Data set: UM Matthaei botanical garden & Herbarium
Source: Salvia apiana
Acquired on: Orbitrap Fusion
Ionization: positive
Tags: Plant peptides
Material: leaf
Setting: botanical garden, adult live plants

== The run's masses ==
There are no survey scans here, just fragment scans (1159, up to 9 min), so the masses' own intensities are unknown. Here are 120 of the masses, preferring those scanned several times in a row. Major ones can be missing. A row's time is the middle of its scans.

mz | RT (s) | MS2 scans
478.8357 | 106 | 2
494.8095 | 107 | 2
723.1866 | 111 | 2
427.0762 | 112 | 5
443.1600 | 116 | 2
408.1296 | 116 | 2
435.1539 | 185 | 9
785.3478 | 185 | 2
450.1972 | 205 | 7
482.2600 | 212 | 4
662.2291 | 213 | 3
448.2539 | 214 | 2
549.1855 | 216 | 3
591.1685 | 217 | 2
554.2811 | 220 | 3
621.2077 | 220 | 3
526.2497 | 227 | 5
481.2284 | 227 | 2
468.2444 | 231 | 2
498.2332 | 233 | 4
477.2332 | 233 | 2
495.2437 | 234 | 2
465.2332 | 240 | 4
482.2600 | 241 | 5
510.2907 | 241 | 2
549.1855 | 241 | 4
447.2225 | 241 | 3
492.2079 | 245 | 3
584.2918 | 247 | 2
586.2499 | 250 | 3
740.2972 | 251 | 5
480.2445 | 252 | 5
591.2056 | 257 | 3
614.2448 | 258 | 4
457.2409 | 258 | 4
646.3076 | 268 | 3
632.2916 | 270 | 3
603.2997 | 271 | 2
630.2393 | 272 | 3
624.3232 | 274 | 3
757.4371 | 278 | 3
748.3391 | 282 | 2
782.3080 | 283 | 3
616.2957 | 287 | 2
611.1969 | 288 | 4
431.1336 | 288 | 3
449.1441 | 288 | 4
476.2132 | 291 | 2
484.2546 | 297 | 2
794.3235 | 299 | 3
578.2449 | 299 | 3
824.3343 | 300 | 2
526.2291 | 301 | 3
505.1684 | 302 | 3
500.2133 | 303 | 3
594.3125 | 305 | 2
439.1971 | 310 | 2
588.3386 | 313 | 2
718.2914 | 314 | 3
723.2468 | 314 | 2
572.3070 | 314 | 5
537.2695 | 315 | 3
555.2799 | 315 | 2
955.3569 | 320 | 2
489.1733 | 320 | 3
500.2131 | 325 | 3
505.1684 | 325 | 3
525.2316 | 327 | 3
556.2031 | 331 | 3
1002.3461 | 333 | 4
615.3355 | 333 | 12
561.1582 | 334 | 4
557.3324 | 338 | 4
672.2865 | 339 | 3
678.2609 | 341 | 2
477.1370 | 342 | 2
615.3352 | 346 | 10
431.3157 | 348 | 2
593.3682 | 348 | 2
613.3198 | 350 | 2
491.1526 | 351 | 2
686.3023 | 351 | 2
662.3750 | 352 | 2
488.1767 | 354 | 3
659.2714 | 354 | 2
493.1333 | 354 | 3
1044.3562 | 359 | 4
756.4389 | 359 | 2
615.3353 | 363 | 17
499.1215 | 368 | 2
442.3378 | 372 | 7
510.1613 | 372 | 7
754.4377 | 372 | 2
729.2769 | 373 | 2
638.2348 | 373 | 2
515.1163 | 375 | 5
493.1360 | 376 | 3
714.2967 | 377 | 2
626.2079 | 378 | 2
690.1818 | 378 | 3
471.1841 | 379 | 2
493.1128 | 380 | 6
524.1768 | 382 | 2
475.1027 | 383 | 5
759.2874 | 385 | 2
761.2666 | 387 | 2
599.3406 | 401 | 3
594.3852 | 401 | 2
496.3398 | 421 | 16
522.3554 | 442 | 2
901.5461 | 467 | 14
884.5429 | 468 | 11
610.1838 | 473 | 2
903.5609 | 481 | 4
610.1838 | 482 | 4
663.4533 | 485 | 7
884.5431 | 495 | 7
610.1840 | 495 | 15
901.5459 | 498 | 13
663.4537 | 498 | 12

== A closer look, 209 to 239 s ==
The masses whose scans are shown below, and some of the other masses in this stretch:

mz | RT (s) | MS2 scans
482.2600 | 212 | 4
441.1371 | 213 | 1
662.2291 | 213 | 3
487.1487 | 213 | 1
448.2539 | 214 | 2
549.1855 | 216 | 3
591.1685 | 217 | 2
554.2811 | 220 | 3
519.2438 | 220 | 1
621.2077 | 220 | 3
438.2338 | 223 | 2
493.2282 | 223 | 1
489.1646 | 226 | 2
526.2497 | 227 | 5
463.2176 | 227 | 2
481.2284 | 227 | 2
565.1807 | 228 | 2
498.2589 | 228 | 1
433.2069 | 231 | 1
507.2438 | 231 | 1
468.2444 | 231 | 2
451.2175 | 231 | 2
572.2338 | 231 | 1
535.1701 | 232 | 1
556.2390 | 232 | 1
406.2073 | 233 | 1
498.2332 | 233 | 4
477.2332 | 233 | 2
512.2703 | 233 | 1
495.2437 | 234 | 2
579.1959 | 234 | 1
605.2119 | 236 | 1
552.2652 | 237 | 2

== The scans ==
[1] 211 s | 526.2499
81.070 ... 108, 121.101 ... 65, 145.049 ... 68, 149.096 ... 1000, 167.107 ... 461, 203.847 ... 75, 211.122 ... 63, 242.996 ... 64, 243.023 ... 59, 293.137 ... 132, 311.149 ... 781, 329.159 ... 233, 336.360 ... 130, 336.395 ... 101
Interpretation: Ion C22H40NO13+, likely [M+NH4]+ of C22H36O13; structure open. This scan alone may not settle the call.
Candidates for C22H36O13 [M+NH4]+, with the chance of each:
- CC(=CCOC1OC(CO)C(O)C(O)C1O)CCC=C(C)C(=O)OC1OC(CO)C(O)C(O)C1O: 0.18
- 6-O-Oleuropeoylsucrose, CC(C)(O)C1CC=C(C(=O)OCC2OC(OC3(CO)OC(CO)C(O)C3O)C(O)C(O)C2O)CC1: 0.03
- something else: 0.79

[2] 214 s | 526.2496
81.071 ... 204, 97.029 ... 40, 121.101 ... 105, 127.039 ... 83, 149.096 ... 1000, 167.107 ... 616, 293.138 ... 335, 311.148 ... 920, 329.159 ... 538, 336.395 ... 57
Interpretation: Assigned ions: 329.159 C16H25O7+, 167.107 C10H15O2+, 149.096 C10H13O+. Tentatively 6-O-Oleuropeoylsucrose, CC(C)(O)C1CC=C(C(=O)OCC2OC(OC3(CO)OC(CO)C(O)C3O)C(O)C(O)C2O)CC1 or a related isomer (C22H36O13, [M+NH4]+). Likely class: Saccharolipids.
Candidates for C22H36O13 [M+NH4]+, with the chance of each:
- 6-O-Oleuropeoylsucrose, CC(C)(O)C1CC=C(C(=O)OCC2OC(OC3(CO)OC(CO)C(O)C3O)C(O)C(O)C2O)CC1: 0.39
- something else: 0.61

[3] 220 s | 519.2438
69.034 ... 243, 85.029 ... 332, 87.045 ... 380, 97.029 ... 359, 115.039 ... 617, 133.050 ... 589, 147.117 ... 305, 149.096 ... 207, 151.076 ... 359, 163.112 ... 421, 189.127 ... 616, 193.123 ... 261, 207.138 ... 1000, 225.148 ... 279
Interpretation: Ion C24H39O12+, likely [M+H]+ of C24H38O12; structure open.
Candidates for C24H38O12 [M+H]+, with the chance of each:
- CC(=O)C=CC12OC1(C)CC(OC1OC(COC3OCC(O)(CO)C3O)C(O)C(O)C1O)CC2(C)C: 0.44
- CC(=O)C=C=C1C(C)(C)CC(O)CC1(C)OC1OC(COC2OCC(O)(CO)C2O)C(O)C(O)C1O: 0.03
- something else: 0.53

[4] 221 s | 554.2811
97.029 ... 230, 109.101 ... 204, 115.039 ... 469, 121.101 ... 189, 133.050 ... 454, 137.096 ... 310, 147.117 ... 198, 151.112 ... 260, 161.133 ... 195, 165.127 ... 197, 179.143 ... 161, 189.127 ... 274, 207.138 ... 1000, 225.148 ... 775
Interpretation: Ion C24H44NO13+, likely [M+NH4]+ of C24H40O13; structure open.

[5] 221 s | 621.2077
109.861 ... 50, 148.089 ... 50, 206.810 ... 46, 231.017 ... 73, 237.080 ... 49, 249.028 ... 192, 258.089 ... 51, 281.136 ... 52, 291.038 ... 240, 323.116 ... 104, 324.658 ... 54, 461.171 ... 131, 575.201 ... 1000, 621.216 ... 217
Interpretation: Neutral losses: CH2O2 to 575.201. Tentative formulas, best first: C32H33N2O11+ 0.56. If right, neutral C32H32N2O11, [M+H]+.

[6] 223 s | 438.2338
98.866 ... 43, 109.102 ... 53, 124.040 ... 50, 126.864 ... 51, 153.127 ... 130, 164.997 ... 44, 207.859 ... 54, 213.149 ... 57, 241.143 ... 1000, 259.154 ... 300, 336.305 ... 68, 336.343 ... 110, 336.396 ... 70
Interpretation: Ion C19H36NO10+, likely [M+NH4]+ of C19H32O10; structure open.

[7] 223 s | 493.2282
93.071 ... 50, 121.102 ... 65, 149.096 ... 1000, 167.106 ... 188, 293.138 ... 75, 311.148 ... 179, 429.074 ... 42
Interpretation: Ion C22H37O12+, likely [M+H]+ of C22H36O12; structure open.
Candidates for C22H36O12 [M+H]+, with the chance of each:
- CC(C)(O)C1CC=C(C(=O)OCC2OC(OC3(CO)OC(CO)CC3O)C(O)C(O)C2O)CC1 (in silico): 0.10
- CC(C)(O)C1CC=C(C(=O)OCC2OC(OC3(C)OC(CO)C(O)C3O)C(O)C(O)C2O)CC1 (in silico): 0.09
- something else: 0.81

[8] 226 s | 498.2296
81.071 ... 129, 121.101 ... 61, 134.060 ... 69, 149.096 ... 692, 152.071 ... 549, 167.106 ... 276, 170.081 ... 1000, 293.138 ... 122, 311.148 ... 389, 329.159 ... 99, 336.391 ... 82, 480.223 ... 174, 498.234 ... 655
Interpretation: Ion C24H36NO10+, likely [M+H]+ of C24H35NO10; structure open. Likely class: Saccharolipids.

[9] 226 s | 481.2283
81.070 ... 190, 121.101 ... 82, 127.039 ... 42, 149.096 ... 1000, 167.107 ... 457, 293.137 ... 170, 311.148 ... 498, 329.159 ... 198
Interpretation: Fragments with one fitting formula: 121.101 C9H13+, 81.070 C6H9+.

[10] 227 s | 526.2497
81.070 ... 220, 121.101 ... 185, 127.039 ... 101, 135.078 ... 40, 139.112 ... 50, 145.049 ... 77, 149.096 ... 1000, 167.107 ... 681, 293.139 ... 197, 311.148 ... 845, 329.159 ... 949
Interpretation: Tentatively 6-O-Oleuropeoylsucrose, CC(C)(O)C1CC=C(C(=O)OCC2OC(OC3(CO)OC(CO)C(O)C3O)C(O)C(O)C2O)CC1 or a related isomer (C22H36O13, [M+NH4]+).
Candidates for C22H36O13 [M+NH4]+, with the chance of each:
- 6-O-Oleuropeoylsucrose, CC(C)(O)C1CC=C(C(=O)OCC2OC(OC3(CO)OC(CO)C(O)C3O)C(O)C(O)C2O)CC1: 0.39
- something else: 0.61

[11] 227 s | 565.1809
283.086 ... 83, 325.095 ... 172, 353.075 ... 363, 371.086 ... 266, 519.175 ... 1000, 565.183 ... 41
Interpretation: Neutral losses: CH2O2 to 519.175. Tentative formulas, best first: C29H29N2O10+ 0.45.

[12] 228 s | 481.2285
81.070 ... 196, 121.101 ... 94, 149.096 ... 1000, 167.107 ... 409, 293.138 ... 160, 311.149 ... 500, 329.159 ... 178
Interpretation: Fragments with one fitting formula: 121.101 C9H13+, 81.070 C6H9+.

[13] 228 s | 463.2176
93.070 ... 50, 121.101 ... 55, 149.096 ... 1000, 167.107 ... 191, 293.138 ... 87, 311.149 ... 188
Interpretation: Tentative composition C21H35O11+. Likely class: Saccharolipids.

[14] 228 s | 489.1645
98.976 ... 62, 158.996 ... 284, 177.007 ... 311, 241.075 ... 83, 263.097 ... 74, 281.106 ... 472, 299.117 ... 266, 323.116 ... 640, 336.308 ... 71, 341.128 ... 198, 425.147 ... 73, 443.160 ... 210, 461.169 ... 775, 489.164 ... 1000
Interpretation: Neutral losses: CO to 461.169, CH2O2 to 443.160. Tentative formulas, best first: C19H29N4O9S+ 0.10.

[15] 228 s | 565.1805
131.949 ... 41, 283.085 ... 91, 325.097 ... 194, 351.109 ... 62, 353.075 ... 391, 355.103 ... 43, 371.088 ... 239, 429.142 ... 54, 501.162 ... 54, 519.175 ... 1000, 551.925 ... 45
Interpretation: Neutral losses: CH2O2 to 519.175. Tentative formulas, best first: C29H29N2O10+ 0.43.

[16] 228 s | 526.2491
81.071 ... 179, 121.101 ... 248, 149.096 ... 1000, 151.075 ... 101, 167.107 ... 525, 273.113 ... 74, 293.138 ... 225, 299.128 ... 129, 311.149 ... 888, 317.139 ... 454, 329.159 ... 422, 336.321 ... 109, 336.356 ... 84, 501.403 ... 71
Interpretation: Fragments: 329.159 C16H25O7+, 167.107 C10H15O2+, 149.096 C10H13O+, 121.101 C9H13+. Ion C22H40NO13+, likely [M+NH4]+ of C22H36O13; structure open. Likely class: Saccharolipids.
Candidates for C22H36O13 [M+NH4]+, with the chance of each:
- 6-O-Oleuropeoylsucrose, CC(C)(O)C1CC=C(C(=O)OCC2OC(OC3(CO)OC(CO)C(O)C3O)C(O)C(O)C2O)CC1: 0.39
- something else: 0.61

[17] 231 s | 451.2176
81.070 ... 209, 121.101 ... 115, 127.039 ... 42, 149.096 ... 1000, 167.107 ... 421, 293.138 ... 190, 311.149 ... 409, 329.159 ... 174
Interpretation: Fragments with one fitting formula: 149.096 C10H13O+, 121.101 C9H13+, 81.070 C6H9+.

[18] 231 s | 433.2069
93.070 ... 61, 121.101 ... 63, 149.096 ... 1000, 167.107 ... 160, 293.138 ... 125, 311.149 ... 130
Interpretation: Fragment formulas: 167.107 C10H15O2+, 149.096 C10H13O+. Tentative composition C20H33O10+.

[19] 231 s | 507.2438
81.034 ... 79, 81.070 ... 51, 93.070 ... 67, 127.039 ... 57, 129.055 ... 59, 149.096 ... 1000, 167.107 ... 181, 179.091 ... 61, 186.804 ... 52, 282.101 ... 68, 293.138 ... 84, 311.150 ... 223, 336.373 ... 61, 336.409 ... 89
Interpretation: Fragments with one fitting formula: 149.096 C10H13O+, 129.055 C6H9O3+, 127.039 C6H7O3+, 93.070 C7H9+, 81.034 C5H5O+.

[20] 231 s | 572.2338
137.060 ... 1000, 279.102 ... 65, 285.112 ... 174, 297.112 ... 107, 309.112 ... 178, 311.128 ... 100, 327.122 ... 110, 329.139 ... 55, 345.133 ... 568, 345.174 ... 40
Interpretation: Ion C26H38NO13+, likely [M+NH4]+ of C26H34O13; structure open.
Candidates for C26H34O13 [M+NH4]+, with the chance of each:
- COc1cc(C2OCC(O)(Cc3ccc(OC4OC(CO)C(O)C(O)C4O)c(OC)c3)C2(O)CO)ccc1O: 0.06
- COc1cc(CC2(O)COC(c3ccc(OC4OC(CO)C(O)C(O)C4O)c(OC)c3)C2(O)CO)ccc1O: 0.04
- something else: 0.90

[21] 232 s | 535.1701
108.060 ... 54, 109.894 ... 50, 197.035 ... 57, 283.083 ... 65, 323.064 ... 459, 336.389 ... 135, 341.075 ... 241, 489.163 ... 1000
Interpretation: Neutral losses: CH2O2 to 489.163. Tentative formulas, best first: C32H27N2O4S+ 0.10.

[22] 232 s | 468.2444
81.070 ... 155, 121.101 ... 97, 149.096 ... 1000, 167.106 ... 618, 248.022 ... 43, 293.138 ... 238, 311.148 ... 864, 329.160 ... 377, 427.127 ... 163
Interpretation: Ion C20H38NO11+, likely [M+NH4]+ of C20H34O11; structure open. This scan alone may not settle the call.

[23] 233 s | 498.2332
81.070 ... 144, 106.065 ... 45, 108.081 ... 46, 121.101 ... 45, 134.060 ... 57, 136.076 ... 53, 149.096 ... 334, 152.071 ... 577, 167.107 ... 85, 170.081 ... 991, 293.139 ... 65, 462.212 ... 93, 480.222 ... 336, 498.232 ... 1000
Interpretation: Ion formula C24H36NO10+; adduct and structure open.

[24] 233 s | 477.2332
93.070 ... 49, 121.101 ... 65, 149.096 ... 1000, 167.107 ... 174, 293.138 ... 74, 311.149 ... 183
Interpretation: Ion formula C22H37O11+; adduct and structure open. Another ion of the same compound would help confirm this.

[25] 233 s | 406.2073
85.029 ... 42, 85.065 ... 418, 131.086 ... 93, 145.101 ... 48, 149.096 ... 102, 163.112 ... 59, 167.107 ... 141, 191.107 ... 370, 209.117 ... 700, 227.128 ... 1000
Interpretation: Neutral formula C18H28O9 ([M+NH4]+); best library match 12:4+3O fatty acyl hexoside, SMILES O=C(O)CC1CCC(=O)C1CC=CCCOC1OC(CO)C(O)C(O)C1O. Isomers are not excluded. Belongs to Lipids and lipid-like molecules > Fatty Acyls.

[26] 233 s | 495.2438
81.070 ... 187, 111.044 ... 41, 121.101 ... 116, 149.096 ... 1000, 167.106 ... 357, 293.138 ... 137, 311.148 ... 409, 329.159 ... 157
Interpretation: Ion C22H39O12+, likely [M+H]+ of C22H38O12; structure open. Likely class: Saccharolipids.

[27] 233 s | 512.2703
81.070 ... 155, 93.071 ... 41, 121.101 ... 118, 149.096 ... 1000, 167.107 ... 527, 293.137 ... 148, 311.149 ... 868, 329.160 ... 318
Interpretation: Elutes with scan 26, and together they fit one molecule, C22H38O12, as [M+H]+ there and [M+NH4]+ here. That would make the ion C22H42NO12+.

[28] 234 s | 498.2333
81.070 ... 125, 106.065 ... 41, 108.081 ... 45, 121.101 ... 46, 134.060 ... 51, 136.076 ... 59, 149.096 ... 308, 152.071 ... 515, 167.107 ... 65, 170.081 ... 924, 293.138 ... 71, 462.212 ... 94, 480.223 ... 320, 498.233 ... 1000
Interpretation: Neutral losses: H2O to 480.223, 2 H2O to 462.212. Assigned product ions: 480.223 C24H34NO9+, 462.212 C24H32NO8+, 170.081 C8H12NO3+, 152.071 C8H10NO2+, 149.096 C10H13O+, 81.070 C6H9+. Ion C24H36NO10+, likely [M+H]+ of C24H35NO10; structure open.

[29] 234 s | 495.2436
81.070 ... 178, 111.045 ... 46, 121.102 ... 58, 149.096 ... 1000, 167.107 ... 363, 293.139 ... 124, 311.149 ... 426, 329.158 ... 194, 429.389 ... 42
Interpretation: Assigned ions: 167.107 C10H15O2+, 149.096 C10H13O+. Ion C22H39O12+, likely [M+H]+ of C22H38O12; structure open. Likely class: Saccharolipids.

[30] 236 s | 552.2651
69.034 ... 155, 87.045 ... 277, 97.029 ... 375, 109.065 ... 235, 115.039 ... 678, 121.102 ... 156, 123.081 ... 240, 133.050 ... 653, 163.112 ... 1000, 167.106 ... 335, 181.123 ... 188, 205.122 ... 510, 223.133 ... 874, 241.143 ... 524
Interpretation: Ion C24H42NO13+, likely [M+NH4]+ of C24H38O13; structure open.
Candidates for C24H38O13 [M+NH4]+, with the chance of each:
- CC(=O)C=CC12OC(CC1(C)OC1OC(COC3OCC(O)(CO)C3O)C(O)C(O)C1O)C(O)C2(C)C: 0.07
- CC(=O)C=CC12OC1(C)C(O)C(OC1OC(COC3OCC(O)(CO)C3O)C(O)C(O)C1O)CC2(C)C (in silico): 0.03
- something else: 0.90

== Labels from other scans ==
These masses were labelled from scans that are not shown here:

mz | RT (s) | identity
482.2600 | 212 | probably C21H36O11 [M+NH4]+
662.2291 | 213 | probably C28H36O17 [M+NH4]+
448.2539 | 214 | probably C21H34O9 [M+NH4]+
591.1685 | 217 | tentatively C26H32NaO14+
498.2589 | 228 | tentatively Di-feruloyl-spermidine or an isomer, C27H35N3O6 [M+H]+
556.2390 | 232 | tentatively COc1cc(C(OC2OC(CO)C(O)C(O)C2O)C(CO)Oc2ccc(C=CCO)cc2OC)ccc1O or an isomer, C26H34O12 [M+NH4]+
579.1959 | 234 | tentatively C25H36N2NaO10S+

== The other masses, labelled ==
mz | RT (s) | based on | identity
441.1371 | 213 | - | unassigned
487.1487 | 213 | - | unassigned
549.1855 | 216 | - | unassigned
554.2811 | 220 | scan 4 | probably C24H40O13 [M+NH4]+
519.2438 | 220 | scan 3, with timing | probably [M+H-H2O]+ of the molecule that gives 554.2811 (C24H40O13)
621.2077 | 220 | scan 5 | unassigned
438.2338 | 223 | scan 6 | probably C19H32O10 [M+NH4]+
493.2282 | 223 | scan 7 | probably C22H36O12 [M+H]+
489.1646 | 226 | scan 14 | unassigned
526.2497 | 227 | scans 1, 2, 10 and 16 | tentatively 6-O-Oleuropeoylsucrose or an isomer, C22H36O13 [M+NH4]+
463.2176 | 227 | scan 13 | tentatively C21H35O11+
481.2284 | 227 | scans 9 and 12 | unassigned
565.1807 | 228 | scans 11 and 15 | unassigned
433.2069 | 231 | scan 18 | tentatively C20H33O10+
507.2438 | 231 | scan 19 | unassigned
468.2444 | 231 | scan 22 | probably C20H34O11 [M+NH4]+
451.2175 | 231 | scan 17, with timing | probably [M+H]+ of the molecule that gives 468.2444 (C20H34O11)
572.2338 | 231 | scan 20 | probably C26H34O13 [M+NH4]+
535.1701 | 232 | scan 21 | unassigned
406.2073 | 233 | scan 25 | putatively 12:4+3O fatty acyl hexoside or an isomer, C18H28O9 [M+NH4]+
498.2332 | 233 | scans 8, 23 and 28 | probably C24H35NO10 [M+H]+
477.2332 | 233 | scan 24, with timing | probably [M+H-H2O]+ of the molecule that gives 495.2437 (C22H38O12)
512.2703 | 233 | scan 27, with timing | probably [M+NH4]+ of the molecule that gives 495.2437 (C22H38O12)
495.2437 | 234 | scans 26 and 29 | probably C22H38O12 [M+H]+
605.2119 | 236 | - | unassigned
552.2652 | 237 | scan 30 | probably C24H38O13 [M+NH4]+

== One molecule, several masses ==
- At 220 s, 2 masses probably come from one molecule, C24H40O13: 554.2811 [M+NH4]+ and 519.2438 [M+H-H2O]+.
- At 231 s, 2 masses probably come from one molecule, C20H34O11: 468.2444 [M+NH4]+ and 451.2175 [M+H]+.
- At 234 s, 3 masses probably come from one molecule, C22H38O12: 495.2437 [M+H]+, 512.2703 [M+NH4]+ and 477.2332 [M+H-H2O]+.